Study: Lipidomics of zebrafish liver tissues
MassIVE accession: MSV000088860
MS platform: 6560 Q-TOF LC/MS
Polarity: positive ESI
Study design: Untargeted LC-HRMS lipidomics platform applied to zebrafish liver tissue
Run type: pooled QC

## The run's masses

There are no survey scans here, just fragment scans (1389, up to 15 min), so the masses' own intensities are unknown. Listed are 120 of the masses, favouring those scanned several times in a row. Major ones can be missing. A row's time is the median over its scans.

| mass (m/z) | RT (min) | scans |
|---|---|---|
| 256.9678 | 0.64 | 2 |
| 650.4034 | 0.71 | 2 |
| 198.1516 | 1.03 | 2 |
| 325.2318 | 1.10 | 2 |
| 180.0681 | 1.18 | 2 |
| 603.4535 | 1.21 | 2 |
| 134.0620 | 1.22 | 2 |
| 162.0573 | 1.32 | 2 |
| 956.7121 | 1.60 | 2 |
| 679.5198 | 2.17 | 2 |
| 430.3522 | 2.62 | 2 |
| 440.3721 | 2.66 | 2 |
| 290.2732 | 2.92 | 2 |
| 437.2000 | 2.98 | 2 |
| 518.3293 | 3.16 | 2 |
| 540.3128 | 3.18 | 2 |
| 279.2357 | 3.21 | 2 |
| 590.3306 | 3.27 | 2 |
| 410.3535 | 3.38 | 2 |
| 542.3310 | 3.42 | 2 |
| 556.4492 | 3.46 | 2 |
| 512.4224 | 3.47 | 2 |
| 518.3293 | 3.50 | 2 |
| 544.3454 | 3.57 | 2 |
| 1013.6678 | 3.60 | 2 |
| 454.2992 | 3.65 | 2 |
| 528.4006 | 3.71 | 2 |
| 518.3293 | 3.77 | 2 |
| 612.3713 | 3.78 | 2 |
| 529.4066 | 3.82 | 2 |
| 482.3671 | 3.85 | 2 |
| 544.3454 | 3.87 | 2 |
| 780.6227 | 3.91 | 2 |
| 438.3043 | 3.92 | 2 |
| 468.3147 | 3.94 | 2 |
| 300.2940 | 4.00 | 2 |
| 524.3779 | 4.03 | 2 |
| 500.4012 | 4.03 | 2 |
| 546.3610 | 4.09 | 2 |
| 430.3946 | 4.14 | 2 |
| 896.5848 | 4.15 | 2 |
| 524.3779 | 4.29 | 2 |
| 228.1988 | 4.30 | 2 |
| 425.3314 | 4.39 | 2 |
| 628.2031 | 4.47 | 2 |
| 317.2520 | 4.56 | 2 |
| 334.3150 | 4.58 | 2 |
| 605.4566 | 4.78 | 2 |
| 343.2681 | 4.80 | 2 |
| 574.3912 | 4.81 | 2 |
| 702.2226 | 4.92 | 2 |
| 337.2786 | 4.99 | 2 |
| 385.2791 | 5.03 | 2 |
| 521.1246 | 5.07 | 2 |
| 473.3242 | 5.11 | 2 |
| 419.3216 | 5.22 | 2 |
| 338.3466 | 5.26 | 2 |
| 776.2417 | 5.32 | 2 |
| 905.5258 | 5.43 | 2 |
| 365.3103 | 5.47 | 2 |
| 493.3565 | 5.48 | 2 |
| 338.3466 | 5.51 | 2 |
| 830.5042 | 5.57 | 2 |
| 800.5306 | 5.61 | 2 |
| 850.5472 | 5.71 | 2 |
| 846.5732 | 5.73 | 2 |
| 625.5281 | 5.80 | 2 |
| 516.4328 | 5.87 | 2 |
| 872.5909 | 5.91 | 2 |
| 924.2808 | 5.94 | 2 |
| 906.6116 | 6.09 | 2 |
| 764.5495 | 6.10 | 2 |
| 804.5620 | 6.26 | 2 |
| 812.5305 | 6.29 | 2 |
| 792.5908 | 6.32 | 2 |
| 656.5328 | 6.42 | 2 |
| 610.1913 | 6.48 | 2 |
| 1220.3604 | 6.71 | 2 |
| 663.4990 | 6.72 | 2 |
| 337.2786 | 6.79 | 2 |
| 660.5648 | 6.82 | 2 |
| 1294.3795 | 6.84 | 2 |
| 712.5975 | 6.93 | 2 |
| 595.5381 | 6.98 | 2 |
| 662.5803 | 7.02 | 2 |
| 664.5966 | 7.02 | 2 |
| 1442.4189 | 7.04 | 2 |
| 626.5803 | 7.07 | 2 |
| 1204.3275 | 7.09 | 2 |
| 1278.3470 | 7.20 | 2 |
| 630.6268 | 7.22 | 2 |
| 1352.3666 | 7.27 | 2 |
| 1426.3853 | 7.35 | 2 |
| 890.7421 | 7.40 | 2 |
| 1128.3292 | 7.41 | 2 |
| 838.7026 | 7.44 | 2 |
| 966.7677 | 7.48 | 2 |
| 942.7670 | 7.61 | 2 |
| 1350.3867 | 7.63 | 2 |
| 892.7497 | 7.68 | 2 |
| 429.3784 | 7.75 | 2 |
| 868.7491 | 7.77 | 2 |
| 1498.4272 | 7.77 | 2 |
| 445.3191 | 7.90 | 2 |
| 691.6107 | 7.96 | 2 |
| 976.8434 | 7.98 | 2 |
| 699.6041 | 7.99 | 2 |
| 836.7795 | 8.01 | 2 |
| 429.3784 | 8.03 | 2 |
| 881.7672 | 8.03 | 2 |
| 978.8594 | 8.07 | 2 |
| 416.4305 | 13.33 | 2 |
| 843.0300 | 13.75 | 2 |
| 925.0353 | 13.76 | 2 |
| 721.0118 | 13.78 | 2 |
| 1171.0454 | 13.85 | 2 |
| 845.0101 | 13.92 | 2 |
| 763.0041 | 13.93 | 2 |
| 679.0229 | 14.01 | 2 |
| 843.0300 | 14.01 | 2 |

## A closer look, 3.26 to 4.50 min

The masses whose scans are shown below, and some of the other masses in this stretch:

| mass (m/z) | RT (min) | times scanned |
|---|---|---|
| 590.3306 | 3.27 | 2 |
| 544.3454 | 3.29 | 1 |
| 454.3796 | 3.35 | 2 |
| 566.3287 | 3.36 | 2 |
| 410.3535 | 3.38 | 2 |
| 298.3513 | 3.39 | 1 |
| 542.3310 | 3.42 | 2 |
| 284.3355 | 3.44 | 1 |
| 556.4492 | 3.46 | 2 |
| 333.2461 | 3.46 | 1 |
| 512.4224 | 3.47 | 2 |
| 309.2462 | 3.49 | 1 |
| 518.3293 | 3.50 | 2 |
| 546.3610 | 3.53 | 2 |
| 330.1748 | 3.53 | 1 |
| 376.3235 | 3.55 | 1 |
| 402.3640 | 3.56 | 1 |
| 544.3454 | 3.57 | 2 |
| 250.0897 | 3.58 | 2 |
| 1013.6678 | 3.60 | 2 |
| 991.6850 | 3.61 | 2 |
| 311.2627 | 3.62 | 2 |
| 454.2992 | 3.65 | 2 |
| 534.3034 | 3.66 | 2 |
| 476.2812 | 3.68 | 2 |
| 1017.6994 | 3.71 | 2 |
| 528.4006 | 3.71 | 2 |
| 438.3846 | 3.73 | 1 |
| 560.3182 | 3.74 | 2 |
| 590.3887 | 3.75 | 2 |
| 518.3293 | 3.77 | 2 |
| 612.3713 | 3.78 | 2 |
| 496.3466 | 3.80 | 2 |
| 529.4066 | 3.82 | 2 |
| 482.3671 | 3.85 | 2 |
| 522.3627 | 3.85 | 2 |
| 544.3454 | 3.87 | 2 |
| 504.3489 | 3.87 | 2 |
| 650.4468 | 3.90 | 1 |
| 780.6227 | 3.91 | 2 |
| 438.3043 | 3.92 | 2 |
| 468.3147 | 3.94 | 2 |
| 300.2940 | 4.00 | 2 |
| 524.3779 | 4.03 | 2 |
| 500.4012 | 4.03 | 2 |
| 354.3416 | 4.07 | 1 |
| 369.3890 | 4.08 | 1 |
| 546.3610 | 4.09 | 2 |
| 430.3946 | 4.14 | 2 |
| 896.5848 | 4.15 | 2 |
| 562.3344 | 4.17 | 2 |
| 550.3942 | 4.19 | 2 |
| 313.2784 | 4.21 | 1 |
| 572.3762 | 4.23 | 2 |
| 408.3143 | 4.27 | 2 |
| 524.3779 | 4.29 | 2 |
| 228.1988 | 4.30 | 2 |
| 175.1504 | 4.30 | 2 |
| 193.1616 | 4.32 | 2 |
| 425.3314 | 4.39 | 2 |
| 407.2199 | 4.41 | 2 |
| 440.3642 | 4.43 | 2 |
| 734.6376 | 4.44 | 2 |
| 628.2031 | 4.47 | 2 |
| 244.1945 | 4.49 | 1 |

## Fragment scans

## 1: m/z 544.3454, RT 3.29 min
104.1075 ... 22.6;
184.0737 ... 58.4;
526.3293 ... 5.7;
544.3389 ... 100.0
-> Lipid: LPC 20:4 (C28H50NO7P, [M+H]+). The chain is known only by its carbons and double bonds.
Annotated peaks: 104.1075 C5H14NO+ | 184.0737 C5H15NO4P+ | 526.3293 C28H49NO6P+ loss of H2O | 544.3389 C28H51NO7P+ precursor

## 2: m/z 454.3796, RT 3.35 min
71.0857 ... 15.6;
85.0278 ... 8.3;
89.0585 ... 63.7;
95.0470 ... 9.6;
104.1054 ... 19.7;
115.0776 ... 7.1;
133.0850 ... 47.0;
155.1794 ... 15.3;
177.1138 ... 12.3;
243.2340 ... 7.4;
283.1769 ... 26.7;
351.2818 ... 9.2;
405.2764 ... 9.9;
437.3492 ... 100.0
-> Tentatively CCCCCCCCCCCOCCOCCOCCOCCOCCOCCO or a related isomer (C23H48O7, [M+NH4]+). Estimated probability 0.59. Class: Organooxygen compounds.
Annotated peaks: 71.0857 C5H11+ | 85.0278 C4H5O2+ | 89.0585 C4H9O2+ | 133.0850 C6H13O3+ | 155.1794 C11H23+ | 177.1138 C11H15NO+• | 437.3492 C23H49O7+ loss of NH3

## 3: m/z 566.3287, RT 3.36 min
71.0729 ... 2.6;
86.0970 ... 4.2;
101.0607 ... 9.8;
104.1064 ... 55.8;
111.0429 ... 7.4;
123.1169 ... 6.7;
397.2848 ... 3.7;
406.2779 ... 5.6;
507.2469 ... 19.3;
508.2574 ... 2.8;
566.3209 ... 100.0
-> Elutes with scan 1, and the two masses fit one molecule, C28H50NO7P, as [M+H]+ there and [M+Na]+ here. A weak lead: LPC 20:4, C28H50NO7P, [M+Na]+. Estimated probability 0.52.
Annotated peaks: 86.0970 C5H12N+ | 104.1064 C5H14NO+ | 111.0429 C6H7O2+ | 123.1169 C9H15+ | 507.2469 C25H41NaO7P+ loss of C3H9N | 566.3209 C28H50NNaO7P+ precursor

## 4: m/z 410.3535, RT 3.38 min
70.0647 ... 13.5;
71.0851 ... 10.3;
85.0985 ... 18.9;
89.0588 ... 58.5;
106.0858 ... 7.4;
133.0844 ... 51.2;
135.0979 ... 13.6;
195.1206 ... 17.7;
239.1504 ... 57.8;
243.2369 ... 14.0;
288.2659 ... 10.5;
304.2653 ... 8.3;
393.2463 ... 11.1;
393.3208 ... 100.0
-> Tentative composition C21H48NO6+. A better scan would help confirm this. Estimated probability 0.68.
Annotated peaks: 71.0851 C5H11+ | 393.3208 C21H45O6+ loss of NH3
Candidates for C21H44O6 [M+NH4]+, with the chance of each: 2-[2-[2-[2-(2-undecoxyethoxy)ethoxy]ethoxy]ethoxy]ethanol, CCCCCCCCCCCOCCOCCOCCOCCOCCO (35%) | CC(C)CCCCCCCCOCCOCCOCCOCCOCCO (4%) | CCCCCCCC(C)CCOCCOCCOCCOCCOCCO (3%) | CCC(C)CCCCCCCOCCOCCOCCOCCOCCO (3%) | none of these (55%)

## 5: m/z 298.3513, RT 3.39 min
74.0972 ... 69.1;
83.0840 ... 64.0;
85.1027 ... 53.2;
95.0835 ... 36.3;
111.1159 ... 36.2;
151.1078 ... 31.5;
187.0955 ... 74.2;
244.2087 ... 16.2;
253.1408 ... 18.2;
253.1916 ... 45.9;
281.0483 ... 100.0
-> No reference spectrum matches. No confident formula. Small ions: 74.0972 C4H12N+.

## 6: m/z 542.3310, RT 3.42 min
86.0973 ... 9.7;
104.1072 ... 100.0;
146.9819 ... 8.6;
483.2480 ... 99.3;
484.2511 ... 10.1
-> Tentative composition C26H50NNaO7P+. Estimated probability 0.64. Class: Glycerophospholipids.
Annotated peaks: 86.0973 C5H12N+ | 104.1072 C5H14NO+ | 146.9819 C2H5NaO4P+ | 483.2480 C23H41NaO7P+ loss of C3H9N

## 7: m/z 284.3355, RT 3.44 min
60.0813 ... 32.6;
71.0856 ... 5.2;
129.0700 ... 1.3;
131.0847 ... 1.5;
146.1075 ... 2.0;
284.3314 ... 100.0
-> [M]+ of C19H42N; probably cetrimonium, CCCCCCCCCCCCCCCC[N+](C)(C)C or a near isomer. Estimated probability 0.78. Class: Organonitrogen compounds.
Annotated peaks: 60.0813 C3H10N+ | 71.0856 C5H11+ | 284.3314 C19H42N+ precursor

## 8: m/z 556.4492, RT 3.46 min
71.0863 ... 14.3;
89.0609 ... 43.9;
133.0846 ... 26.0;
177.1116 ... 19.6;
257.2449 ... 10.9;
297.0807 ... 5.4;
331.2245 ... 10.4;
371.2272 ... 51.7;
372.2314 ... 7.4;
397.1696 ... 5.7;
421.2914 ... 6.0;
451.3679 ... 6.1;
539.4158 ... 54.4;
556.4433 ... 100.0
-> Tentatively Octaethylene glycol monododecyl ether, CCCCCCCCCCCCOCCOCCOCCOCCOCCOCCOCCOCCO or a related isomer (C28H58O9, [M+NH4]+). Estimated probability 0.67. Class: Organooxygen compounds. A better scan would help confirm this.
Annotated peaks: 71.0863 C5H11+ | 177.1116 C8H17O4+ | 371.2272 C16H35O9+ | 451.3679 C27H49NO4+• | 539.4158 C28H59O9+ loss of NH3 | 556.4433 C28H62NO9+ precursor

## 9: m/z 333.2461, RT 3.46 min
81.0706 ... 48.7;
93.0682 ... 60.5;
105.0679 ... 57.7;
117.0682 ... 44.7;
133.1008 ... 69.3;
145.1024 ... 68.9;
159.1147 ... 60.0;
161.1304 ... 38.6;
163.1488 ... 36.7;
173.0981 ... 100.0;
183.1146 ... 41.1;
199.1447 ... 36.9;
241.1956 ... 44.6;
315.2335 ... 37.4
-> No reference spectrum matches. No confident formula. Precursor loses H2O to 315.2335. Small ions: 133.1008 C10H13+, 81.0706 C6H9+.

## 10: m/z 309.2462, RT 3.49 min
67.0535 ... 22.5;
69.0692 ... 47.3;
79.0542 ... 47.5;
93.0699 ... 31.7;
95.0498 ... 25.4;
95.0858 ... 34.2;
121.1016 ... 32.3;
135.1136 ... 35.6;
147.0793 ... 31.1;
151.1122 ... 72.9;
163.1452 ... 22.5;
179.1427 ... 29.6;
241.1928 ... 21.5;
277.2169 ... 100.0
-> A weak lead: FA 18:3;O methyl ester, C19H32O3, [M+H]+. A better scan would help confirm this. Estimated probability 0.56.
Annotated peaks: 67.0535 C5H7+ | 69.0692 C5H9+ | 79.0542 C6H7+ | 93.0699 C7H9+ | 95.0498 C6H7O+ | 95.0858 C7H11+ | 121.1016 C9H13+ | 147.0793 C10H11O+ | 151.1122 C10H15O+ | 179.1427 C12H19O+ | 277.2169 C18H29O2+ loss of CH4O

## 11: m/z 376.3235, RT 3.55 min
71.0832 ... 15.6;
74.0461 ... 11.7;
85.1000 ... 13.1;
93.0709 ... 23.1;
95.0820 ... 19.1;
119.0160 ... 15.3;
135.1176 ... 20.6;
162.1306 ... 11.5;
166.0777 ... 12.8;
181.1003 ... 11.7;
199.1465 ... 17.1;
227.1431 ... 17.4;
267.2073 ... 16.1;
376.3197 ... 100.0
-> Tentative composition C24H42NO2+.

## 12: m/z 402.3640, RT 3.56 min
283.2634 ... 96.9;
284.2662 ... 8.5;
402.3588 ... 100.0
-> Tentatively 2-hexadecanoyloxyethyl-bis(2-hydroxyethyl)-methylazanium, CCCCCCCCCCCCCCCC(=O)OCC[N+](C)(CCO)CCO or a related isomer (C23H48NO4, [M]+). Estimated probability 0.70.
Annotated peaks: 283.2634 C18H35O2+ | 402.3588 C23H48NO4+ precursor

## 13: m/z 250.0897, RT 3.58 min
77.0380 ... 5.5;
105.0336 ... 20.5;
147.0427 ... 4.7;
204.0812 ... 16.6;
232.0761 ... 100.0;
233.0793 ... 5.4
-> Tentatively 2-Cyano-3,3-diphenylacrylic acid, N#CC(C(=O)O)=C(c1ccccc1)c1ccccc1 (C16H11NO2, [M+H]+). Estimated probability 0.67.
Annotated peaks: 77.0380 C6H5+ | 105.0336 C7H5O+ | 204.0812 C15H10N+ loss of CH2O2 | 232.0761 C16H10NO+ loss of H2O
Candidates for C16H11NO2 [M+H]+, with the chance of each: 2-Cyano-3,3-diphenylacrylic acid, N#CC(C(=O)O)=C(c1ccccc1)c1ccccc1 (67%) | none of these (33%)

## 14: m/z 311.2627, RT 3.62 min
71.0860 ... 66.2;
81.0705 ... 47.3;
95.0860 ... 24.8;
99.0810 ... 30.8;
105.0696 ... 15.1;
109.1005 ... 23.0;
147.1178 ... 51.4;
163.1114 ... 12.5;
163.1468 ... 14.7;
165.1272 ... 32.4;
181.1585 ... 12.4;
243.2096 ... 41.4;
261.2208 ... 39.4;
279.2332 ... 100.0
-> A weak lead: FA 18:2;O methyl ester, C19H34O3, [M+H]+. Estimated probability 0.50.
Annotated peaks: 71.0860 C5H11+ | 81.0705 C6H9+ | 95.0860 C7H11+ | 99.0810 C6H11O+ | 105.0696 C8H9+ | 109.1005 C8H13+ | 147.1178 C11H15+ | 163.1114 C11H15O+ | 165.1272 C11H17O+ | 181.1585 C12H21O+ | 243.2096 C18H27+ | 261.2208 C18H29O+ | 279.2332 C18H31O2+ loss of CH4O

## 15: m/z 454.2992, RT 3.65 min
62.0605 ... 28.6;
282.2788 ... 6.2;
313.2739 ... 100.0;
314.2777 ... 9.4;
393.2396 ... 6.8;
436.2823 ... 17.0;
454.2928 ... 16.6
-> A weak lead: LPE 16:0, C21H44NO7P, [M+H]+. Estimated probability 0.61.
Annotated peaks: 62.0605 C2H8NO+ | 282.2788 C18H36NO+ | 313.2739 C19H37O3+ | 393.2396 C19H38O6P+ loss of C2H7NO | 436.2823 C21H43NO6P+ loss of H2O | 454.2928 C21H45NO7P+ precursor

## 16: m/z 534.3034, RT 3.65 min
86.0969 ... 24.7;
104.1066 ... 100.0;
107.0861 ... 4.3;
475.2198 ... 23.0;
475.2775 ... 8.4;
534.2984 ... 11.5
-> Likely the lipid LPC 16:0 (C24H50NO7P, [M+K]+). Estimated probability 0.81.
Annotated peaks: 86.0969 C5H12N+ | 104.1066 C5H14NO+ | 107.0861 C8H11+ | 475.2198 C21H41KO7P+ loss of C3H9N | 534.2984 C24H50KNO7P+ precursor

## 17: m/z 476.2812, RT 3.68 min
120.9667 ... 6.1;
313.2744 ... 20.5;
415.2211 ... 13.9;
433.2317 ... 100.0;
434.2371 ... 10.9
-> Appears at about the same time as scan 15, and together they fit one molecule, C21H44NO7P, as [M+H]+ there and [M+Na]+ here. A weak lead: LPE 16:0, C21H44NO7P, [M+Na]+. Estimated probability 0.61.
Annotated peaks: 313.2744 C19H37O3+ | 415.2211 C19H37NaO6P+ loss of C2H7NO | 433.2317 C19H39NaO7P+ loss of C2H5N

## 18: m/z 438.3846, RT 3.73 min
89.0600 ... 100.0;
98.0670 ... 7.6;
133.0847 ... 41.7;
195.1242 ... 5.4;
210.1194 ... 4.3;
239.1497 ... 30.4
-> Likely formula C23H48O6 ([M+NH4]+, ion C23H52NO6+). Estimated probability 0.88.
Annotated peaks: 239.1497 C10H23O6+
Candidates for C23H48O6 [M+NH4]+, with the chance of each: 2-[2-[2-[2-(2-tridecoxyethoxy)ethoxy]ethoxy]ethoxy]ethanol, CCCCCCCCCCCCCOCCOCCOCCOCCOCCO (13%) | CCCCCCCCCCCC(C)OCCOCCOCCOCCOCCO (in silico) (8%) | CCCCCCCC(CCCCC)OCCOCCOCCOCCOCCO (3%) | none of these (76%)

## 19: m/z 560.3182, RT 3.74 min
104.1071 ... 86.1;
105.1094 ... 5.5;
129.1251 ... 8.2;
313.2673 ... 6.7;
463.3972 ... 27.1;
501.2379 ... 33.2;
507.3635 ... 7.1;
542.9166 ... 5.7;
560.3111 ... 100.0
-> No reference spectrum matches. No confident formula. Precursor loses C3H9N to 501.2379. Small ions: 104.1071 C5H14NO+.

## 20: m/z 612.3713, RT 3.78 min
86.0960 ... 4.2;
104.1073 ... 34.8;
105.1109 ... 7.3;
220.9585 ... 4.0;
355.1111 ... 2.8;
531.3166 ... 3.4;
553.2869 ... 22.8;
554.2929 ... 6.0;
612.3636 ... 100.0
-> Likely the lipid PC 22:2 (C30H56NO8P, [M+Na]+). Estimated probability 0.86.
Annotated peaks: 86.0960 C5H12N+ | 104.1073 C5H14NO+ | 553.2869 C27H47NaO8P+ loss of C3H9N | 612.3636 C30H56NNaO8P+ precursor

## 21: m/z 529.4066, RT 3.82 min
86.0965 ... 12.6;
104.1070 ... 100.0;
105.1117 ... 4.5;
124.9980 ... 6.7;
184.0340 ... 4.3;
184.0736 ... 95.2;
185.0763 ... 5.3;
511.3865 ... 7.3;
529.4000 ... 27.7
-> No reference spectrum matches. No confident formula. Small ions: 104.1070 C5H14NO+, 86.0965 C5H12N+.

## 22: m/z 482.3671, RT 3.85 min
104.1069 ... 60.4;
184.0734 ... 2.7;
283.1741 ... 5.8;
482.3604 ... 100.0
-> A weak lead: LPC O-16:0, C24H52NO6P, [M+H]+. Estimated probability 0.66.
Annotated peaks: 104.1069 C5H14NO+ | 184.0734 C5H15NO4P+ | 482.3604 C24H53NO6P+ precursor

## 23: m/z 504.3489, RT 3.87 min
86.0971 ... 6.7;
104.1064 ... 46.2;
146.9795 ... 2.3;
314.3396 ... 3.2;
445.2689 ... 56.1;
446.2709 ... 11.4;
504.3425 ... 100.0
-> Appears at about the same time as scan 22, and the two masses fit one molecule, C24H52NO6P, as [M+H]+ there and [M+Na]+ here. A weak lead: LPC O-16:0, C24H52NO6P, [M+Na]+. Estimated probability 0.64.
Annotated peaks: 86.0971 C5H12N+ | 104.1064 C5H14NO+ | 314.3396 C20H44NO+ | 445.2689 C21H43NaO6P+ loss of C3H9N | 504.3425 C24H52NNaO6P+ precursor

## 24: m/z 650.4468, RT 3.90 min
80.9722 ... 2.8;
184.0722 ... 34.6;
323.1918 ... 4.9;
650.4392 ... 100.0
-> A weak lead: PC 25:1;O, C33H64NO9P, [M+H]+. Estimated probability 0.51.
Annotated peaks: 184.0722 C5H15NO4P+ | 650.4392 C33H65NO9P+ precursor

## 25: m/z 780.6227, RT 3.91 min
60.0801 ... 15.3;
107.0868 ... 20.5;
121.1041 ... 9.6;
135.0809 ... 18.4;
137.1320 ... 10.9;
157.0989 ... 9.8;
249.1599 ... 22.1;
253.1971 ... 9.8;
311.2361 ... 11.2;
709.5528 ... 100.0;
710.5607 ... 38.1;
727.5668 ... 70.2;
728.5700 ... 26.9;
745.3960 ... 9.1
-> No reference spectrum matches. No confident formula. Small ions: 137.1320 C10H17+, 135.0809 C9H11O+, 60.0801 C3H10N+.

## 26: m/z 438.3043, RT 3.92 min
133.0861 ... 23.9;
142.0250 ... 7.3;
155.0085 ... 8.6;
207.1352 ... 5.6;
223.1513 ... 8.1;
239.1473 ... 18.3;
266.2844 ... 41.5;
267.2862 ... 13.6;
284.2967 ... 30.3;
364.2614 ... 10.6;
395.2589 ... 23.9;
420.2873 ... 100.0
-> Likely the lipid LPE O-16:1 (C21H44NO6P, [M+H]+). Estimated probability 0.88.
Annotated peaks: 266.2844 C18H36N+ | 364.2614 C18H39NO4P+ loss of C3H6O2 | 420.2873 C21H43NO5P+ loss of H2O

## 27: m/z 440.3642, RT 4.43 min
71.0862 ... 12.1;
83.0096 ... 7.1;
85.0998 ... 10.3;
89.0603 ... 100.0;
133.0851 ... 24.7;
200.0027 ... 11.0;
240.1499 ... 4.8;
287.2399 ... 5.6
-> Tentatively CCCCCCCCCCOCCOCCOCCOCCOCCOCCO or a related isomer (C22H46O7, [M+NH4]+). Estimated probability 0.51. Class: Organooxygen compounds.
Annotated peaks: 71.0862 C5H11+ | 89.0603 C4H9O2+ | 133.0851 C6H13O3+
Candidates for C22H46O7 [M+NH4]+, with the chance of each: CCCCCCCCCCOCCOCCOCCOCCOCCOCCO (30%) | none of these (70%)

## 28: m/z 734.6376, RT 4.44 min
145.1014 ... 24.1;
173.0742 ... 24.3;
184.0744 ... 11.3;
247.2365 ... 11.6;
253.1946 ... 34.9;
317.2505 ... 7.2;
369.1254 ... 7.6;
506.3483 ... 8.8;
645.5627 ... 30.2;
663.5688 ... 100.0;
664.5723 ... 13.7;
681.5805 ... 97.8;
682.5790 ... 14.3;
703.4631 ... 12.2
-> Tentative composition C45H84NO6+. Estimated probability 0.55.
Annotated peaks: 145.1014 C11H13+ | 253.1946 C19H25+ | 645.5627 C45H73O2+ | 663.5688 C45H75O3+ | 681.5805 C45H77O4+ loss of 2 H2O + NH3 | 682.5790 C44H76NO4+

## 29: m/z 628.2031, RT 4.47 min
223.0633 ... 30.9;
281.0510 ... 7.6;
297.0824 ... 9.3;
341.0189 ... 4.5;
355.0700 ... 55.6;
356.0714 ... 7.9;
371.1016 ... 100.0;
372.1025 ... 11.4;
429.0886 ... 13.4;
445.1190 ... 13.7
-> Reads as siloxane background ion. Estimated probability 0.95.

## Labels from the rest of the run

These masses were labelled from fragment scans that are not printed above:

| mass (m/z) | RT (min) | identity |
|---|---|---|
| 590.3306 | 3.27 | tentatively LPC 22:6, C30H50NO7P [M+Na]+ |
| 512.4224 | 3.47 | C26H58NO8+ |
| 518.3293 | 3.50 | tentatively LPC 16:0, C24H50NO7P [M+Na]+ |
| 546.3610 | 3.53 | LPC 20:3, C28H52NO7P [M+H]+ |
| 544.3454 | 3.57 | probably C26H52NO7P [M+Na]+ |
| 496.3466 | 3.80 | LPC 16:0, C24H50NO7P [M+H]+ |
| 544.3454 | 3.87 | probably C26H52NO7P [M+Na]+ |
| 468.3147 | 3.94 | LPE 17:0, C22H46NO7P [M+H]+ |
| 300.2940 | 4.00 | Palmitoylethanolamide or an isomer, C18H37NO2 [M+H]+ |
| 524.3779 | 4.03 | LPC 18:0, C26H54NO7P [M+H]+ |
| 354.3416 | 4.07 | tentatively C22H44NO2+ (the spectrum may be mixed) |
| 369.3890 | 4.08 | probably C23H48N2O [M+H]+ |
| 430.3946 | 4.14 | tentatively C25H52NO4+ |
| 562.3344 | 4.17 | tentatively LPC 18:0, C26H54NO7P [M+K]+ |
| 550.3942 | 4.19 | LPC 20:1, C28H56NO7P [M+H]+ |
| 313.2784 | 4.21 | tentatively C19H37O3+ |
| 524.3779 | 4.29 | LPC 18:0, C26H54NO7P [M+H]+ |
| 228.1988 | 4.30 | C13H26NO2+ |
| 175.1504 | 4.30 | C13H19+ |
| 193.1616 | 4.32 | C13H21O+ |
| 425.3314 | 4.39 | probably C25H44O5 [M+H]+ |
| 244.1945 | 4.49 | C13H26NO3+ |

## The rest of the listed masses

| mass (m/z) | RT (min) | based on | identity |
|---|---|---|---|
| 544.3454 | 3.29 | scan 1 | LPC 20:4, C28H50NO7P [M+H]+ |
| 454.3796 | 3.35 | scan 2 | tentatively CCCCCCCCCCCOCCOCCOCCOCCOCCOCCO or an isomer, C23H48O7 [M+NH4]+, usually a lab contaminant |
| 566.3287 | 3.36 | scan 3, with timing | probably [M+Na]+ of the molecule that gives 544.3454 (LPC 20:4) |
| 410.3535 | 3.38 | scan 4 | tentatively C21H48NO6+ |
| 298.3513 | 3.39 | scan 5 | unassigned |
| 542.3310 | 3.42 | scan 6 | tentatively C26H50NNaO7P+ |
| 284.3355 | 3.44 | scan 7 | likely cetrimonium or an isomer, C19H42N [M]+, usually a lab contaminant |
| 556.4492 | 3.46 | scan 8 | tentatively Octaethylene glycol monododecyl ether or an isomer, C28H58O9 [M+NH4]+, usually a lab contaminant |
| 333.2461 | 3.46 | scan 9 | unassigned |
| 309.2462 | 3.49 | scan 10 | tentatively FA 18:3;O methyl ester, C19H32O3 [M+H]+ |
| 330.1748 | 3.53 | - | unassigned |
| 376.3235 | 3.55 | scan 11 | tentatively C24H42NO2+ |
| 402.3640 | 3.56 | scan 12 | tentatively 2-hexadecanoyloxyethyl-bis(2-hydroxyethyl)-methylazanium or an isomer, C23H48NO4 [M]+, usually a lab contaminant |
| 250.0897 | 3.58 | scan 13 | tentatively 2-Cyano-3,3-diphenylacrylic acid, C16H11NO2 [M+H]+ |
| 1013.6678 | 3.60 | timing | probably [2M+Na]+ of the molecule that gives 534.3034 (likely LPC 16:0) |
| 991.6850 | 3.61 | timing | probably [2M+H]+ of the molecule that gives 534.3034 (likely LPC 16:0) |
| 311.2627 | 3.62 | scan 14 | tentatively FA 18:2;O methyl ester, C19H34O3 [M+H]+ |
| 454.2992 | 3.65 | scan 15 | tentatively LPE 16:0, C21H44NO7P [M+H]+ |
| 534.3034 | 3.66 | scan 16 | likely LPC 16:0, C24H50NO7P [M+K]+ |
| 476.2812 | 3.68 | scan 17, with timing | probably [M+Na]+ of the molecule that gives 454.2992 (tentatively LPE 16:0) |
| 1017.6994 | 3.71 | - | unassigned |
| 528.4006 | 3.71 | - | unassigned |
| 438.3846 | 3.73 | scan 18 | probably C23H48O6 [M+NH4]+ |
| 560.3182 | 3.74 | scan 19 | unassigned |
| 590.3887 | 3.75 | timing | probably [M+H]+ of the molecule that gives 612.3713 (likely PC 22:2) |
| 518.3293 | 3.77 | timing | probably [M+Na]+ of the molecule that gives 496.3466 (LPC 16:0) |
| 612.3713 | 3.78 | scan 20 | likely PC 22:2, C30H56NO8P [M+Na]+ |
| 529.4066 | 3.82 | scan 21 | unassigned |
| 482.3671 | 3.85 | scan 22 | tentatively LPC O-16:0, C24H52NO6P [M+H]+ |
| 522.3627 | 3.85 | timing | probably [M+H]+ of the molecule that gives 544.3454 (C26H52NO7P) |
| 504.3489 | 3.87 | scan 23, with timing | probably [M+Na]+ of the molecule that gives 482.3671 (tentatively LPC O-16:0) |
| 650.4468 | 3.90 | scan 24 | tentatively PC 25:1;O, C33H64NO9P [M+H]+ |
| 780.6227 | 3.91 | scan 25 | unassigned |
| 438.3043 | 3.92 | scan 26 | likely LPE O-16:1, C21H44NO6P [M+H]+ |
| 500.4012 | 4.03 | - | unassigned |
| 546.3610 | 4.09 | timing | probably [M+Na]+ of the molecule that gives 524.3779 (LPC 18:0) |
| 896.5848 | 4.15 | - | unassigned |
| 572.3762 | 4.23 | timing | probably [M+Na]+ of the molecule that gives 550.3942 (LPC 20:1) |
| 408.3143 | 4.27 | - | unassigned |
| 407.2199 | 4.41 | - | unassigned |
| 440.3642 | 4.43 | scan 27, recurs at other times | tentatively CCCCCCCCCCOCCOCCOCCOCCOCCOCCO or an isomer, C22H46O7 [M+NH4]+, usually a lab contaminant (perhaps background, or a peak's tail) |
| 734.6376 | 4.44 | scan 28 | tentatively C45H84NO6+ |
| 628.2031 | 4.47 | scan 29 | probably a siloxane background ion |

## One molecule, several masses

- At 3.29 min, 2 masses probably come from one molecule, LPC 20:4 (C28H50NO7P): 544.3454 [M+H]+ and 566.3287 [M+Na]+.
- At 3.65 min, 2 masses probably come from one molecule, tentatively LPE 16:0 (C21H44NO7P): 454.2992 [M+H]+ and 476.2812 [M+Na]+.
- At 3.66 min, 3 masses probably come from one molecule, likely LPC 16:0 (C24H50NO7P): 534.3034 [M+K]+, 991.6850 [2M+H]+ and 1013.6678 [2M+Na]+.
- At 3.78 min, 2 masses probably come from one molecule, likely PC 22:2 (C30H56NO8P): 612.3713 [M+Na]+ and 590.3887 [M+H]+.
- At 3.80 min, 2 masses probably come from one molecule, LPC 16:0 (C24H50NO7P): 496.3466 [M+H]+ and 518.3293 [M+Na]+.
- At 3.85 min, 2 masses probably come from one molecule, tentatively LPC O-16:0 (C24H52NO6P): 482.3671 [M+H]+ and 504.3489 [M+Na]+.
- At 3.87 min, 2 masses probably come from one molecule, C26H52NO7P: 544.3454 [M+Na]+ and 522.3627 [M+H]+.
- At 4.03 min, 2 masses probably come from one molecule, LPC 18:0 (C26H54NO7P): 524.3779 [M+H]+ and 546.3610 [M+Na]+.
- At 4.19 min, 2 masses probably come from one molecule, LPC 20:1 (C28H56NO7P): 550.3942 [M+H]+ and 572.3762 [M+Na]+.